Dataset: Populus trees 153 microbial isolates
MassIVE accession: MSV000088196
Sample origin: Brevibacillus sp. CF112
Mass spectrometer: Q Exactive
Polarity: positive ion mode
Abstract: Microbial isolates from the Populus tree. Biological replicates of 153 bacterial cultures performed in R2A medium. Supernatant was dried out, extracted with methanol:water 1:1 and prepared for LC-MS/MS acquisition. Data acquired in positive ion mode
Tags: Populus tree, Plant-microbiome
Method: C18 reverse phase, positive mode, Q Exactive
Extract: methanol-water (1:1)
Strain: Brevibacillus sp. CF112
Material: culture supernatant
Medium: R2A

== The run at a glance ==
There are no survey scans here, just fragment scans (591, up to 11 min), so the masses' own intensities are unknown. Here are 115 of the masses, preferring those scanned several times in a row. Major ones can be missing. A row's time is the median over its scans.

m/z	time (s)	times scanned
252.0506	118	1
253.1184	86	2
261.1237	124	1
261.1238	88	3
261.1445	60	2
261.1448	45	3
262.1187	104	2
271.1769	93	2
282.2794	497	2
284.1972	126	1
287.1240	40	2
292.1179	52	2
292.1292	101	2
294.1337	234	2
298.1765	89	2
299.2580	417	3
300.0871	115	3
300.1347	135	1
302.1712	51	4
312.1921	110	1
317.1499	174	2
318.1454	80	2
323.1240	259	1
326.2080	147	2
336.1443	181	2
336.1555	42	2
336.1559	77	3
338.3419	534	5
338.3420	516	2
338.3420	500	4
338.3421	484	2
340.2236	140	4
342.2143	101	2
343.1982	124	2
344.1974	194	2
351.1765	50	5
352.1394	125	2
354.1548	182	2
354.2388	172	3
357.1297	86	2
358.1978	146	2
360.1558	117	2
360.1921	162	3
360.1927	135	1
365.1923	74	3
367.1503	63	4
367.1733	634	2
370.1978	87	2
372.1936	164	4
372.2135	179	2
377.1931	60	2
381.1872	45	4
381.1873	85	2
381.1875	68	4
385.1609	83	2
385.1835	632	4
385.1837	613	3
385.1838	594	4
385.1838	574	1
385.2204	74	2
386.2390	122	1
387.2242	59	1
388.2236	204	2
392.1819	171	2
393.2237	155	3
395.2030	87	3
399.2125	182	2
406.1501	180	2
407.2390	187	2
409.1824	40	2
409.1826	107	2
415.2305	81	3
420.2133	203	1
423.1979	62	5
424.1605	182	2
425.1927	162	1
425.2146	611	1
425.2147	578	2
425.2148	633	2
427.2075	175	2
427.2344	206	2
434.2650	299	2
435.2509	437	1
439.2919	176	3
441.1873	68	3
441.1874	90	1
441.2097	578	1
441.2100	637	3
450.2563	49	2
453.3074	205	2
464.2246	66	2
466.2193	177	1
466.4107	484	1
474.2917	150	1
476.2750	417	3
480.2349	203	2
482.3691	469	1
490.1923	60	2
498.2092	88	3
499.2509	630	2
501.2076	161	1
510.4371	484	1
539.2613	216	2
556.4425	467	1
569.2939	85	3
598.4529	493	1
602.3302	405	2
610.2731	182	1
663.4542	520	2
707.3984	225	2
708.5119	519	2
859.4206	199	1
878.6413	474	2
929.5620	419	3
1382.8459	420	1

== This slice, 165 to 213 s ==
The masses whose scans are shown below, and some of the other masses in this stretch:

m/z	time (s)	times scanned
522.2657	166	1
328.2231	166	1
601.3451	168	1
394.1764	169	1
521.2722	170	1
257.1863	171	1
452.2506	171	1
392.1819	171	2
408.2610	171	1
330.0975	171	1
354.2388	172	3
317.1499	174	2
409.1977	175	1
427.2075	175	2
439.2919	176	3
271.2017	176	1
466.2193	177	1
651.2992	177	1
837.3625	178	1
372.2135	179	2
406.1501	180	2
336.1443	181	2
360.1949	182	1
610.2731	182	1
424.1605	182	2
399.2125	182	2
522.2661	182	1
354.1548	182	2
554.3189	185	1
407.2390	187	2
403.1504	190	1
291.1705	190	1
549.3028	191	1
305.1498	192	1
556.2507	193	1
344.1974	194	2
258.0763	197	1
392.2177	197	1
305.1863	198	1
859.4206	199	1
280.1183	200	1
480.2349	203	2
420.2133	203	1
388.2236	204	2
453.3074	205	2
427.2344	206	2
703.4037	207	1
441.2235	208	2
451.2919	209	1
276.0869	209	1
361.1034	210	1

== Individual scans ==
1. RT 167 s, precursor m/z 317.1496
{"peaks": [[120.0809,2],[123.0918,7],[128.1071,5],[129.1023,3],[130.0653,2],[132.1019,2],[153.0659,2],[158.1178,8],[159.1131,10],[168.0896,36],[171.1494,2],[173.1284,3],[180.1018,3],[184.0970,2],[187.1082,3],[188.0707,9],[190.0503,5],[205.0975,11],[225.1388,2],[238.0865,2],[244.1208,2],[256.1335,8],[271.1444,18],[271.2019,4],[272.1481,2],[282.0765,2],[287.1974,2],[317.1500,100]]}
Likely formula C17H20N2O4 ([M+H]+, ion C17H21N2O4+). (p = 0.84).
Fragment ions:
123.0918 = C7H11N2+
128.1071 = C7H14NO+
129.1023 = C6H13N2O+
130.0653 = C9H8N+
132.1019 = C6H14NO2+
153.0659 = C7H9N2O2+
158.1178 = C8H16NO2+
159.1131 = C7H15N2O2+
168.0896 = C8H12N2O2+•
180.1018 = C10H14NO2+
184.0970 = C9H14NO3+
187.1082 = C8H15N2O3+
188.0707 = C11H10NO2+
190.0503 = C10H8NO3+
205.0975 = C11H13N2O2+
225.1388 = C15H17N2+
238.0865 = C15H12NO2+
256.1335 = C16H18NO2+
271.1444 = C16H19N2O2+
317.1500 = precursor

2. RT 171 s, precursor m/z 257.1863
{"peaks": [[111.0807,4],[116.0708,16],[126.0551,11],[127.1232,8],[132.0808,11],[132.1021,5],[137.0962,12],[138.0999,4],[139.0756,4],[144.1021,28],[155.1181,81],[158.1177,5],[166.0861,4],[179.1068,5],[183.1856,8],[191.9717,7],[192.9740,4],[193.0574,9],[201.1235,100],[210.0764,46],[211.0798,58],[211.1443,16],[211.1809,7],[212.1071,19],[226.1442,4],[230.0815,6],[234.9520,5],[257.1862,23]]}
Likely formula C13H24N2O3 ([M+H]+, ion C13H25N2O3+). (p = 0.92).
Fragment ions:
111.0807 = C7H11O+
116.0708 = C5H10NO2+
126.0551 = C6H8NO2+
127.1232 = C7H15N2+
132.0808 = C9H10N+
132.1021 = C6H14NO2+
137.0962 = C9H13O+
139.0756 = C8H11O2+
144.1021 = C7H14NO2+
155.1181 = C8H15N2O+
158.1177 = C8H16NO2+
179.1068 = C11H15O2+
183.1856 = C11H23N2+
201.1235 = C9H17N2O3+
211.1443 = C11H19N2O2+
211.1809 = C12H23N2O+
226.1442 = C12H20NO3+
257.1862 = precursor

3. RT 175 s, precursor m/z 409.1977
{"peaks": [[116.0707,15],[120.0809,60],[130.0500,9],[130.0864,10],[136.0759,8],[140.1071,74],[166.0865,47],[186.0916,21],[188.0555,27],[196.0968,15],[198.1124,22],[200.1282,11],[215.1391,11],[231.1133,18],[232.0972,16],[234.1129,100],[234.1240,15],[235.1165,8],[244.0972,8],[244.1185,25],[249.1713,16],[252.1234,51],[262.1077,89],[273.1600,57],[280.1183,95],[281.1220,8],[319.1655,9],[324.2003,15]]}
Best ion formula, uncertain: C20H29N2O7+. Another ion of the same compound would help confirm this. (p = 0.60).
Fragment ions:
116.0707 = C5H10NO2+
130.0500 = C5H8NO3+
130.0864 = C6H12NO2+
136.0759 = C8H10NO+
140.1071 = C8H14NO+
166.0865 = C9H12NO2+
186.0916 = C12H12NO+
188.0555 = C7H10NO5+
196.0968 = C10H14NO3+
198.1124 = C10H16NO3+
200.1282 = C10H18NO3+
215.1391 = C10H19N2O3+
231.1133 = C13H15N2O2+
232.0972 = C13H14NO3+
234.1129 = C13H16NO3+
244.0972 = C14H14NO3+
244.1185 = C11H18NO5+
252.1234 = C13H18NO4+
262.1077 = C14H16NO4+
273.1600 = C16H21N2O2+
280.1183 = C14H18NO5+
319.1655 = C17H23N2O4+

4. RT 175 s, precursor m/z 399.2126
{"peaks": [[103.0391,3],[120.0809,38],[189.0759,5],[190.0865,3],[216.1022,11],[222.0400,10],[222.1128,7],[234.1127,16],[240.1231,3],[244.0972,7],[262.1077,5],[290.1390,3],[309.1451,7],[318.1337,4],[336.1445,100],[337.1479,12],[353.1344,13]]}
Best ion formula, uncertain: C19H31N2O7+. (p = 0.55).
Fragment ions:
189.0759 = C8H13O5+
216.1022 = C13H14NO2+
222.1128 = C12H16NO3+
234.1127 = C13H16NO3+
309.1451 = C15H21N2O5+
336.1445 = C17H22NO6+

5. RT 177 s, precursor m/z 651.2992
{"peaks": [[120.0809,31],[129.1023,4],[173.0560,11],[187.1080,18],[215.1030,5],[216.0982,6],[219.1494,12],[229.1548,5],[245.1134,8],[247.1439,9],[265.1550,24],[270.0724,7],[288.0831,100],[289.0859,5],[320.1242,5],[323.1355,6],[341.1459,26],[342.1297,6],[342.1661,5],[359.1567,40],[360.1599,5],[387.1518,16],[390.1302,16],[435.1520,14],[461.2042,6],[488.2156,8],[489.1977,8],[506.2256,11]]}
Likely formula C29H42N6O11 ([M+H]+, ion C29H43N6O11+). (p = 0.98).
Fragment ions:
129.1023 = C6H13N2O+
173.0560 = C6H9N2O4+
187.1080 = C8H15N2O3+
215.1030 = C9H15N2O4+
216.0982 = C8H14N3O4+
219.1494 = C13H19N2O+
229.1548 = C11H21N2O3+
245.1134 = C10H17N2O5+
247.1439 = C14H19N2O2+
265.1550 = C14H21N2O3+
270.0724 = C10H12N3O6+
288.0831 = C10H14N3O7+
320.1242 = C15H18N3O5+
323.1355 = C14H19N4O5+
342.1297 = C14H20N3O7+
342.1661 = C15H24N3O6+
359.1567 = C14H23N4O7+
387.1518 = C15H23N4O8+
390.1302 = C18H20N3O7+
435.1520 = C19H23N4O8+
461.2042 = C22H29N4O7+
489.1977 = C23H29N4O8+
506.2256 = C23H32N5O8+

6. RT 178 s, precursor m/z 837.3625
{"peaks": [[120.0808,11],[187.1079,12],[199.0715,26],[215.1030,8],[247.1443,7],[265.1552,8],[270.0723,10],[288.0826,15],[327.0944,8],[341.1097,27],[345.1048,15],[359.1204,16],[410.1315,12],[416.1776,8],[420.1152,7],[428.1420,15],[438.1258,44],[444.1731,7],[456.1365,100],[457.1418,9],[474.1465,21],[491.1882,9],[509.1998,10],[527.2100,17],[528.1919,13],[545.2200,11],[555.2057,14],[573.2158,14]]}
Not annotated.

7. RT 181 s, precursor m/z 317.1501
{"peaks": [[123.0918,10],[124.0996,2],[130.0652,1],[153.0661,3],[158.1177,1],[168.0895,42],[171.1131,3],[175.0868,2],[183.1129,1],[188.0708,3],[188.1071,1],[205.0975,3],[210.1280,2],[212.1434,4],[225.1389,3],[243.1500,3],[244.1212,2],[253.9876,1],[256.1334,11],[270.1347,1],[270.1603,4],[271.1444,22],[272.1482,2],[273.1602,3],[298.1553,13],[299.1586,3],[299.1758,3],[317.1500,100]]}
Likely formula C17H20N2O4 ([M+H]+, ion C17H21N2O4+). (p = 0.71).
Fragment ions:
123.0918 = C7H11N2+
153.0661 = C7H9N2O2+
168.0895 = C8H12N2O2+•
171.1131 = C8H15N2O2+
175.0868 = C10H11N2O+
188.0708 = C11H10NO2+
205.0975 = C11H13N2O2+
210.1280 = C15H16N+
212.1434 = C15H18N+
225.1389 = C15H17N2+
243.1500 = C15H19N2O+
256.1334 = C16H18NO2+
271.1444 = C16H19N2O2+
273.1602 = C16H21N2O2+
317.1500 = precursor

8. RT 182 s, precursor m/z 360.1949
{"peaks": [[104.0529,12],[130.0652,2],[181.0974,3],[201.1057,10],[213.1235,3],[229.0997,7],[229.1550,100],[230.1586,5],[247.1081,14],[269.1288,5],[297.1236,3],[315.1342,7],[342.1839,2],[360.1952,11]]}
[M+H]+ of C16H29N3O4S; a weak lead is Met-Pro-Ile, CCC(C)C(NC(=O)C1CCCN1C(=O)C(N)CCSC)C(=O)O or something close to it. (p = 0.50).
Fragment ions:
104.0529 = C4H10NS+
201.1057 = C9H17N2OS+
229.0997 = C10H17N2O2S+
229.1550 = C11H21N2O3+
360.1952 = precursor

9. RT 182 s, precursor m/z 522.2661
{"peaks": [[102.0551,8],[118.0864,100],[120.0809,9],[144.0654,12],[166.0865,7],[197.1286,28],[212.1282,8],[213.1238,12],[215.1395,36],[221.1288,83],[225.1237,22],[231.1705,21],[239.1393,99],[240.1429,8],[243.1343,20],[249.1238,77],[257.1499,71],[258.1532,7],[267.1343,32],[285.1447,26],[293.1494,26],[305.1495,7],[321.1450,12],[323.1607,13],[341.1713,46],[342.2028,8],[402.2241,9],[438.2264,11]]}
Best ion formula, uncertain: C22H40N3O11+. (p = 0.67).
Fragment ions:
102.0551 = C4H8NO2+
118.0864 = C5H12NO2+
144.0654 = C6H10NO3+
166.0865 = C9H12NO2+
197.1286 = C10H17N2O2+
212.1282 = C11H18NO3+
213.1238 = C10H17N2O3+
215.1395 = C10H19N2O3+
221.1288 = C12H17N2O2+
225.1237 = C11H17N2O3+
231.1705 = C11H23N2O3+
239.1393 = C12H19N2O3+
243.1343 = C11H19N2O4+
249.1238 = C13H17N2O3+
257.1499 = C12H21N2O4+
267.1343 = C13H19N2O4+
285.1447 = C13H21N2O5+
341.1713 = C16H25N2O6+
342.2028 = C16H28N3O5+
402.2241 = C18H32N3O7+

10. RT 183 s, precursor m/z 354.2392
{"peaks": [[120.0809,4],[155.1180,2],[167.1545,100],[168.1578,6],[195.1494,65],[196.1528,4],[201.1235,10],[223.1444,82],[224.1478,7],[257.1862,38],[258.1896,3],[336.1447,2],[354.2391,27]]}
Likely formula C18H31N3O4 ([M+H]+, ion C18H32N3O4+). (p = 0.92).
Fragment ions:
167.1545 = C10H19N2+
195.1494 = C11H19N2O+
201.1235 = C9H17N2O3+
223.1444 = C12H19N2O2+
257.1862 = C13H25N2O3+
354.2391 = precursor

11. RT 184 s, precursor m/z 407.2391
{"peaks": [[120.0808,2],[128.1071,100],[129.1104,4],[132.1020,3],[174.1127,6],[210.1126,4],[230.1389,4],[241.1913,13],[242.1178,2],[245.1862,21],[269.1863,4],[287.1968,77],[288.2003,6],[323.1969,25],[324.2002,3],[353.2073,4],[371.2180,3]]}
Likely formula C18H34N2O8 ([M+H]+, ion C18H35N2O8+). (p = 0.88).
Fragment ions:
128.1071 = C7H14NO+
174.1127 = C8H16NO3+
241.1913 = C13H25N2O2+
245.1862 = C12H25N2O3+
269.1863 = C14H25N2O3+
287.1968 = C14H27N2O4+
323.1969 = C17H27N2O4+

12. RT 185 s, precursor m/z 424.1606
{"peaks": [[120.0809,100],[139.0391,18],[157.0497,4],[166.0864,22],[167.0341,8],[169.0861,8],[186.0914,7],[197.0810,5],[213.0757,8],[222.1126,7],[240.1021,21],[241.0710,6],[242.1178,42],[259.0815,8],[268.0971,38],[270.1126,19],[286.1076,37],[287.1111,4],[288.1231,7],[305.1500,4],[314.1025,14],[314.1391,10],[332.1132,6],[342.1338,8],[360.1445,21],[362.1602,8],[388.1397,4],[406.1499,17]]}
The ion is C20H26NO9+. (p = 1.00).
Fragment ions:
139.0391 = C7H7O3+
157.0497 = C7H9O4+
166.0864 = C9H12NO2+
167.0341 = C8H7O4+
169.0861 = C9H13O3+
186.0914 = C12H12NO+
197.0810 = C10H13O4+
213.0757 = C10H13O5+
222.1126 = C12H16NO3+
240.1021 = C15H14NO2+
241.0710 = C11H13O6+
242.1178 = C15H16NO2+
259.0815 = C11H15O7+
270.1126 = C16H16NO3+
286.1076 = C16H16NO4+
288.1231 = C16H18NO4+
314.1025 = C17H16NO5+
314.1391 = C18H20NO4+
332.1132 = C17H18NO6+
342.1338 = C19H20NO5+
360.1445 = C19H22NO6+
362.1602 = C19H24NO6+
406.1499 = C20H24NO8+

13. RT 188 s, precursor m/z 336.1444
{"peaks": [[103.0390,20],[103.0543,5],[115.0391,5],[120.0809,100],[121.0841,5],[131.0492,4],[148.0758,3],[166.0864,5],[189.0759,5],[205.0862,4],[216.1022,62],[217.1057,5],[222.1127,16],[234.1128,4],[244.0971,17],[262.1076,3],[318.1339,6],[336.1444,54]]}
The ion is C17H22NO6+. (p = 0.97).
Fragment ions:
103.0390 = C4H7O3+
103.0543 = C8H7+
115.0391 = C5H7O3+
166.0864 = C9H12NO2+
189.0759 = C8H13O5+
216.1022 = C13H14NO2+
222.1127 = C12H16NO3+
234.1128 = C13H16NO3+
244.0971 = C14H14NO3+
318.1339 = C17H20NO5+
336.1444 = precursor

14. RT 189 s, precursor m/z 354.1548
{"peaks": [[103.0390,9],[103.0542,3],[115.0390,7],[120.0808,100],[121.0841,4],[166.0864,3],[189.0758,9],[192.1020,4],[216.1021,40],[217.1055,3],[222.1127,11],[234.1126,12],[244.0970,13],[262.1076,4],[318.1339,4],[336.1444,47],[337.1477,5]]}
Likely formula C17H23NO7 ([M+H]+, ion C17H24NO7+). (p = 1.00).
Fragment ions:
103.0390 = C4H7O3+
115.0390 = C5H7O3+
189.0758 = C8H13O5+
216.1021 = C13H14NO2+
222.1127 = C12H16NO3+
234.1126 = C13H16NO3+
244.0970 = C14H14NO3+
336.1444 = C17H22NO6+

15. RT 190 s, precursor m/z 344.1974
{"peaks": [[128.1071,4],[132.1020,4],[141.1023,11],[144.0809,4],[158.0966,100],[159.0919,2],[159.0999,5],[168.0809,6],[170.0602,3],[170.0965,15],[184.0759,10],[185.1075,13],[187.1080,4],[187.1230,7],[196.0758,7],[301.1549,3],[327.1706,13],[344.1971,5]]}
Likely formula C19H25N3O3 ([M+H]+, ion C19H26N3O3+). (p = 1.00). Likely class: Carboxylic acids and derivatives.
Structure candidates for C19H25N3O3 [M+H]+, most likely first:
CCC(C)C(NC(=O)C1Cc2c([nH]c3ccccc23)C(C)N1)C(=O)O (in silico) (11%)
CC(C)CC(NC(=O)C1Cc2c([nH]c3ccccc23)C(C)N1)C(=O)O (in silico) (3%)
something else (86%)
Fragment ions:
128.1071 = C7H14NO+
132.1020 = C6H14NO2+
141.1023 = C7H13N2O+
144.0809 = C10H10N+
158.0966 = C11H12N+
168.0809 = C12H10N+
170.0965 = C12H12N+
184.0759 = C12H10NO+
185.1075 = C12H13N2+
187.1230 = C12H15N2+
196.0758 = C13H10NO+
327.1706 = C19H23N2O3+
344.1971 = precursor

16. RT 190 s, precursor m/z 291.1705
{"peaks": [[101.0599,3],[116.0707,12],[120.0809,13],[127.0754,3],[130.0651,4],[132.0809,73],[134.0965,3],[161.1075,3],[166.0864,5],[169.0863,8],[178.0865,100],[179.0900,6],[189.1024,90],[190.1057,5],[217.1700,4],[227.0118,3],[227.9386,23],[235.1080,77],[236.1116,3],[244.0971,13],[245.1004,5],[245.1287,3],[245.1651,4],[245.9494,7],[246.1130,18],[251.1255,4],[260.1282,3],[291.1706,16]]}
Likely formula C16H22N2O3 ([M+H]+, ion C16H23N2O3+). (p = 0.87).
Fragment ions:
116.0707 = C5H10NO2+
130.0651 = C9H8N+
132.0809 = C9H10N+
166.0864 = C9H12NO2+
169.0863 = C9H13O3+
178.0865 = C10H12NO2+
189.1024 = C11H13N2O+
217.1700 = C14H21N2+
235.1080 = C12H15N2O3+
246.1130 = C14H16NO3+
291.1706 = precursor

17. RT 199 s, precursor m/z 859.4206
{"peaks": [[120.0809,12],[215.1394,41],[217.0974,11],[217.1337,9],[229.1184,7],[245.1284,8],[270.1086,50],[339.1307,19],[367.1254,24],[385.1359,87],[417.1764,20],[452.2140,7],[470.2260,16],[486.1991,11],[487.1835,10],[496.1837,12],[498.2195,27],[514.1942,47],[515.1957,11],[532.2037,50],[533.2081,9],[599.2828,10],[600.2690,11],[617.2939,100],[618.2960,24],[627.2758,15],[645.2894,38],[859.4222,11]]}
Best ion formula, uncertain: C40H59N8O13+. (p = 0.61).
Fragment ions:
215.1394 = C10H19N2O3+
217.0974 = C12H13N2O2+
217.1337 = C13H17N2O+
229.1184 = C10H17N2O4+
245.1284 = C14H17N2O2+
270.1086 = C11H16N3O5+
470.2260 = C20H32N5O8+
487.1835 = C23H27N4O8+
859.4222 = precursor

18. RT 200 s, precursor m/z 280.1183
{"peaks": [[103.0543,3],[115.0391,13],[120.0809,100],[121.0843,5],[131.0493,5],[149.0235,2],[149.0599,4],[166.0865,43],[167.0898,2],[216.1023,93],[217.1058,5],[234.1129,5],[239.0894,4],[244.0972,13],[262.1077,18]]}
Likely formula C14H17NO5 ([M+H]+, ion C14H18NO5+). (p = 1.00). Likely class: Carboxylic acids and derivatives.
Structure candidates for C14H17NO5 [M+H]+, most likely first:
5-[[(1S)-1-carboxy-2-phenylethyl]amino]-5-oxopentanoic acid, O=C(O)CCCC(=O)NC(Cc1ccccc1)C(=O)O (14%)
CC(CC(=O)NC(Cc1ccccc1)C(=O)O)C(=O)O (in silico) (4%)
CC(CC(=O)O)C(=O)NC(Cc1ccccc1)C(=O)O (in silico) (4%)
something else (78%)
Fragment ions:
115.0391 = C5H7O3+
131.0493 = C9H7O+
166.0865 = C9H12NO2+
216.1023 = C13H14NO2+
234.1129 = C13H16NO3+
244.0972 = C14H14NO3+
262.1077 = C14H16NO4+

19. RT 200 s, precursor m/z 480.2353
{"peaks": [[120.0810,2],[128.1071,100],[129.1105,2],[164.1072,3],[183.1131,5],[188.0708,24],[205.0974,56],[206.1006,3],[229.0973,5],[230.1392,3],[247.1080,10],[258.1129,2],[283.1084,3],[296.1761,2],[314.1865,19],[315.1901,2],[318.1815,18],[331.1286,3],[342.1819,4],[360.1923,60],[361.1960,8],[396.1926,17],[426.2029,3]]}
Likely formula C23H33N3O8 ([M+H]+, ion C23H34N3O8+). (p = 0.87).
Fragment ions:
128.1071 = C7H14NO+
183.1131 = C9H15N2O2+
188.0708 = C11H10NO2+
205.0974 = C11H13N2O2+
229.0973 = C13H13N2O2+
247.1080 = C13H15N2O3+
314.1865 = C18H24N3O2+
318.1815 = C17H24N3O3+
342.1819 = C19H24N3O3+
360.1923 = C19H26N3O4+
396.1926 = C22H26N3O4+

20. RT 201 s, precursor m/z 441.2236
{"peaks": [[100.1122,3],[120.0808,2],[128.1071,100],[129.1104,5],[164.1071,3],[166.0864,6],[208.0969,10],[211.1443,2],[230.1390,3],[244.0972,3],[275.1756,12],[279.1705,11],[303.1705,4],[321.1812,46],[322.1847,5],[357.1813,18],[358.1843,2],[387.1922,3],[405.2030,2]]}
Likely formula C21H32N2O8 ([M+H]+, ion C21H33N2O8+). (p = 0.87).
Structure candidates for C21H32N2O8 [M+H]+, most likely first:
CC(C)CC(NC1OC(CO)C(O)C(O)C1O)C(=O)NC(Cc1ccccc1)C(=O)O (in silico) (11%)
something else (89%)
Fragment ions:
128.1071 = C7H14NO+
166.0864 = C9H12NO2+
208.0969 = C11H14NO3+
275.1756 = C16H23N2O2+
279.1705 = C15H23N2O3+
321.1812 = C17H25N2O4+
357.1813 = C20H25N2O4+

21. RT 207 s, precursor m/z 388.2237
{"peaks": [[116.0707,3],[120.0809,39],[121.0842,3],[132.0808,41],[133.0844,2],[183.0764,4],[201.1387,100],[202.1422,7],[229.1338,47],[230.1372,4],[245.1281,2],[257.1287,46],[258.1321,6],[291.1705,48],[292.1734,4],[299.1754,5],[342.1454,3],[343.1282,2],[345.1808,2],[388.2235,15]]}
Likely formula C21H29N3O4 ([M+H]+, ion C21H30N3O4+). (p = 0.87).
Fragment ions:
132.0808 = C9H10N+
183.0764 = C8H11N2O3+
201.1387 = C13H17N2+
229.1338 = C14H17N2O+
257.1287 = C15H17N2O2+
291.1705 = C16H23N2O3+
299.1754 = C18H23N2O2+
388.2235 = precursor

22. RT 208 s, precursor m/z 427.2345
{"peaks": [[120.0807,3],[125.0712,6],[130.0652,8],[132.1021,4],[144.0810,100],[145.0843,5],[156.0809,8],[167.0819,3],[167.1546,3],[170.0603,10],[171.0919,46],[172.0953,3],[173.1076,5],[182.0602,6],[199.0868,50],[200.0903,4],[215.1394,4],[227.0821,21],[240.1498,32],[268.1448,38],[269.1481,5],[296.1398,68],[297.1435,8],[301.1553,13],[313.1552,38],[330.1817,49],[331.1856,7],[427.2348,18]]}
Likely formula C23H30N4O4 ([M+H]+, ion C23H31N4O4+). (p = 0.98).
Fragment ions:
125.0712 = C6H9N2O+
130.0652 = C9H8N+
144.0810 = C10H10N+
156.0809 = C11H10N+
170.0603 = C11H8NO+
171.0919 = C11H11N2+
173.1076 = C11H13N2+
182.0602 = C12H8NO+
199.0868 = C12H11N2O+
227.0821 = C13H11N2O2+
240.1498 = C15H18N3+
268.1448 = C16H18N3O+
296.1398 = C17H18N3O2+
301.1553 = C17H21N2O3+
313.1552 = C18H21N2O3+
330.1817 = C18H24N3O3+
427.2348 = precursor

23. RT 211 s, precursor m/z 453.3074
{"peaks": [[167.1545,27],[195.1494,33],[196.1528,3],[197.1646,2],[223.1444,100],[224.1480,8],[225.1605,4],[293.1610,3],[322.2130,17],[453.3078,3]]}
Likely formula C23H40N4O5 ([M+H]+, ion C23H41N4O5+). (p = 0.71).
Fragment ions:
167.1545 = C10H19N2+
195.1494 = C11H19N2O+
223.1444 = C12H19N2O2+
322.2130 = C17H28N3O3+
453.3078 = precursor

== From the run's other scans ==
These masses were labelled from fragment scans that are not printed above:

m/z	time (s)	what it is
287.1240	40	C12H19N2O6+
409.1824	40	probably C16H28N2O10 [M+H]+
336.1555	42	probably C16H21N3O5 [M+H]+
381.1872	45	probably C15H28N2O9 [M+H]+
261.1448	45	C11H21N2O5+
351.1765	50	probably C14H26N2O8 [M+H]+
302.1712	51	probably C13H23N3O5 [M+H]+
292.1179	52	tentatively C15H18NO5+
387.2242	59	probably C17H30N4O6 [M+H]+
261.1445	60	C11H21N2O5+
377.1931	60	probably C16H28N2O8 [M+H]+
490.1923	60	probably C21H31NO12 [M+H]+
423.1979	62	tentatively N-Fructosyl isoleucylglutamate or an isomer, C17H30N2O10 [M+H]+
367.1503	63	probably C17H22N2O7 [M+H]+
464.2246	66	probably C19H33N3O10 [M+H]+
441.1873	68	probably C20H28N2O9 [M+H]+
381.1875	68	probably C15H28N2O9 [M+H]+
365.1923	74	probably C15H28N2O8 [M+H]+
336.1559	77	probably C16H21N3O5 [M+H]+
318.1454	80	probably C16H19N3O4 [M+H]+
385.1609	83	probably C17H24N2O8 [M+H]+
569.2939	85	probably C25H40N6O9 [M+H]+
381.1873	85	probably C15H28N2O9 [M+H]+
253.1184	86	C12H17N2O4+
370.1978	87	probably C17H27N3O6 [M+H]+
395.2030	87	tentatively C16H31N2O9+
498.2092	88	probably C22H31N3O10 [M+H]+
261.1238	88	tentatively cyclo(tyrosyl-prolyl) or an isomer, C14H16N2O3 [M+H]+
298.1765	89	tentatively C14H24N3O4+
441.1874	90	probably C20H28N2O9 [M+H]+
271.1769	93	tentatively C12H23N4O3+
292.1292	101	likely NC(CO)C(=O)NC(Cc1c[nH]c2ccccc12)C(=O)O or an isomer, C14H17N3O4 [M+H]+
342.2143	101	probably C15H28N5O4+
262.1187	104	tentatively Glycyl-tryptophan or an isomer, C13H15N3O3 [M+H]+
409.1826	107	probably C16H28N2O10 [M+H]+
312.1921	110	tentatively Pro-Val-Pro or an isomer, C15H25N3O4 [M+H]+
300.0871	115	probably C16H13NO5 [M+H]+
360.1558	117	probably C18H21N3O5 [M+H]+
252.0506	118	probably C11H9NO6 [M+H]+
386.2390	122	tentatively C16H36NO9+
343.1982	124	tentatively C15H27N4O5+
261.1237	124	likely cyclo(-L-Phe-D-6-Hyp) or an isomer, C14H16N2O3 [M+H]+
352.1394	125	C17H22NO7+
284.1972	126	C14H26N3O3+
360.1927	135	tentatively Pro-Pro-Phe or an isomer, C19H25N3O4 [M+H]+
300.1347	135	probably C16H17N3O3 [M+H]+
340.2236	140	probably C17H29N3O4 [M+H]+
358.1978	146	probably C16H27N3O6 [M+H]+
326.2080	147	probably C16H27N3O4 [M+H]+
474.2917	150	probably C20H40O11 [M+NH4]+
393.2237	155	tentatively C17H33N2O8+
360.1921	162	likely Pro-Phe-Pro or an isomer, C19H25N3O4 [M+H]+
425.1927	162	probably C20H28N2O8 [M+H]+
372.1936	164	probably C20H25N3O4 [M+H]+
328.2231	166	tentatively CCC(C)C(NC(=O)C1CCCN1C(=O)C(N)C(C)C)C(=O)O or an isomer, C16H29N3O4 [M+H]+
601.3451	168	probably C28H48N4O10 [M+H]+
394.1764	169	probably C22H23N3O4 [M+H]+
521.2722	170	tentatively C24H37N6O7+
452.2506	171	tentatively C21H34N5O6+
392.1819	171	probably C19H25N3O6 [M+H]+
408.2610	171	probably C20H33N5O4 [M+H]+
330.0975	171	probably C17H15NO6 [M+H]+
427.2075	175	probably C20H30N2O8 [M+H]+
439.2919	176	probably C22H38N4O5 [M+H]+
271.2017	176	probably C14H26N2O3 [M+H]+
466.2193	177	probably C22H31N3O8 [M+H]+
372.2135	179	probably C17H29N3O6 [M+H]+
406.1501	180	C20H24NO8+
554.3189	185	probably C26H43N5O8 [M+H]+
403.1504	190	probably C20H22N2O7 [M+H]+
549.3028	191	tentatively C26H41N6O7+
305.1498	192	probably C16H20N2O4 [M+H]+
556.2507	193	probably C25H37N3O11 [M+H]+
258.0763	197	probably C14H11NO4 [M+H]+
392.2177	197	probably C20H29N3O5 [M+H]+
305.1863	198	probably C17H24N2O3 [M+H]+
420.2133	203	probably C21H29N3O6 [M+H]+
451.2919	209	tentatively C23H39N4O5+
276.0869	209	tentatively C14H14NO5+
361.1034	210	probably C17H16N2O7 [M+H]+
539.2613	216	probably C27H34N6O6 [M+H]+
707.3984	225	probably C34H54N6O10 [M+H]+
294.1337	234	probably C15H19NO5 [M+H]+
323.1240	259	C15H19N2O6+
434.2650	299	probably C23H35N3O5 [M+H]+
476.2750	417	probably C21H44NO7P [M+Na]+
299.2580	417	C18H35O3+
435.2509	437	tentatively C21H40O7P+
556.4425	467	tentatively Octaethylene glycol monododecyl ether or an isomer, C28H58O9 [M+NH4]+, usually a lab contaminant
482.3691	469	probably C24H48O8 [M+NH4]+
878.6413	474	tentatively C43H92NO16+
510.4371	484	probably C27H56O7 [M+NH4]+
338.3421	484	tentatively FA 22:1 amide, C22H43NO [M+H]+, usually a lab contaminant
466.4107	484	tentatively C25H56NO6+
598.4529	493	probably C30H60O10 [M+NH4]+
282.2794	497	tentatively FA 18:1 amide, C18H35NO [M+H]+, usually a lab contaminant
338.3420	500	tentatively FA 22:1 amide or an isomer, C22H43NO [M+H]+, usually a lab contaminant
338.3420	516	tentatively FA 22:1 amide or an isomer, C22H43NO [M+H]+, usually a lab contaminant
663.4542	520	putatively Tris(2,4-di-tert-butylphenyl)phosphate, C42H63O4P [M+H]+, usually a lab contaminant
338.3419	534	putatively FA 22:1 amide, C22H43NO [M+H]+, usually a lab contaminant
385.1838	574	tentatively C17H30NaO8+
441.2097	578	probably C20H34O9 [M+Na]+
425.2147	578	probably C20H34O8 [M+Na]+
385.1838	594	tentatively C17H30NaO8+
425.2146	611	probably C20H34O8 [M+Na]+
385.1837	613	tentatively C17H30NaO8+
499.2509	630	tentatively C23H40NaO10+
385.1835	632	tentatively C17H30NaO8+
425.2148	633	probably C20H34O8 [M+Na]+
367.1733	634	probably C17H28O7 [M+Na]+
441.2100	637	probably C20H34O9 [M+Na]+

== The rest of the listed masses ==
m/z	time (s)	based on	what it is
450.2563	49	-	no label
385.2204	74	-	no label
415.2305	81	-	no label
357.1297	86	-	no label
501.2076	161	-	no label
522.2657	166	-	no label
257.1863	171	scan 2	probably C13H24N2O3 [M+H]+
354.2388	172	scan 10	probably C18H31N3O4 [M+H]+
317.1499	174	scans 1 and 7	probably C17H20N2O4 [M+H]+
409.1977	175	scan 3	tentatively C20H29N2O7+
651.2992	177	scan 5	probably C29H42N6O11 [M+H]+
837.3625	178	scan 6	no label
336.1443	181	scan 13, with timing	probably [M+H-H2O]+ of the molecule that gives 354.1548 (C17H23NO7)
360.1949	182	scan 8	tentatively Met-Pro-Ile or an isomer, C16H29N3O4S [M+H]+
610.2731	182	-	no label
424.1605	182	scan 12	C20H26NO9+
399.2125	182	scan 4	tentatively C19H31N2O7+
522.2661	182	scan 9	tentatively C22H40N3O11+
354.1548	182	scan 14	probably C17H23NO7 [M+H]+
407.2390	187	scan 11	probably C18H34N2O8 [M+H]+
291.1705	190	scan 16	probably C16H22N2O3 [M+H]+
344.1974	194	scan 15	probably C19H25N3O3 [M+H]+
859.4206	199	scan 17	tentatively C40H59N8O13+
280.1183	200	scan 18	probably C14H17NO5 [M+H]+
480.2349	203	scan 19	probably C23H33N3O8 [M+H]+
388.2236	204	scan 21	probably C21H29N3O4 [M+H]+
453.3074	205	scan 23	probably C23H40N4O5 [M+H]+
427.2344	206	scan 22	probably C23H30N4O4 [M+H]+
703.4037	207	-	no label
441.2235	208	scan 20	probably C21H32N2O8 [M+H]+
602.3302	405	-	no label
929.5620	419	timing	probably [2M+Na]+ of the molecule that gives 476.2750 (C21H44NO7P)
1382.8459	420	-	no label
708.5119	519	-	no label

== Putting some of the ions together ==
- At 182 s, 2 masses probably come from one molecule, C17H23NO7: 354.1548 [M+H]+ and 336.1443 [M+H-H2O]+.
- At 417 s, 2 masses probably come from one molecule, C21H44NO7P: 476.2750 [M+Na]+ and 929.5620 [2M+Na]+.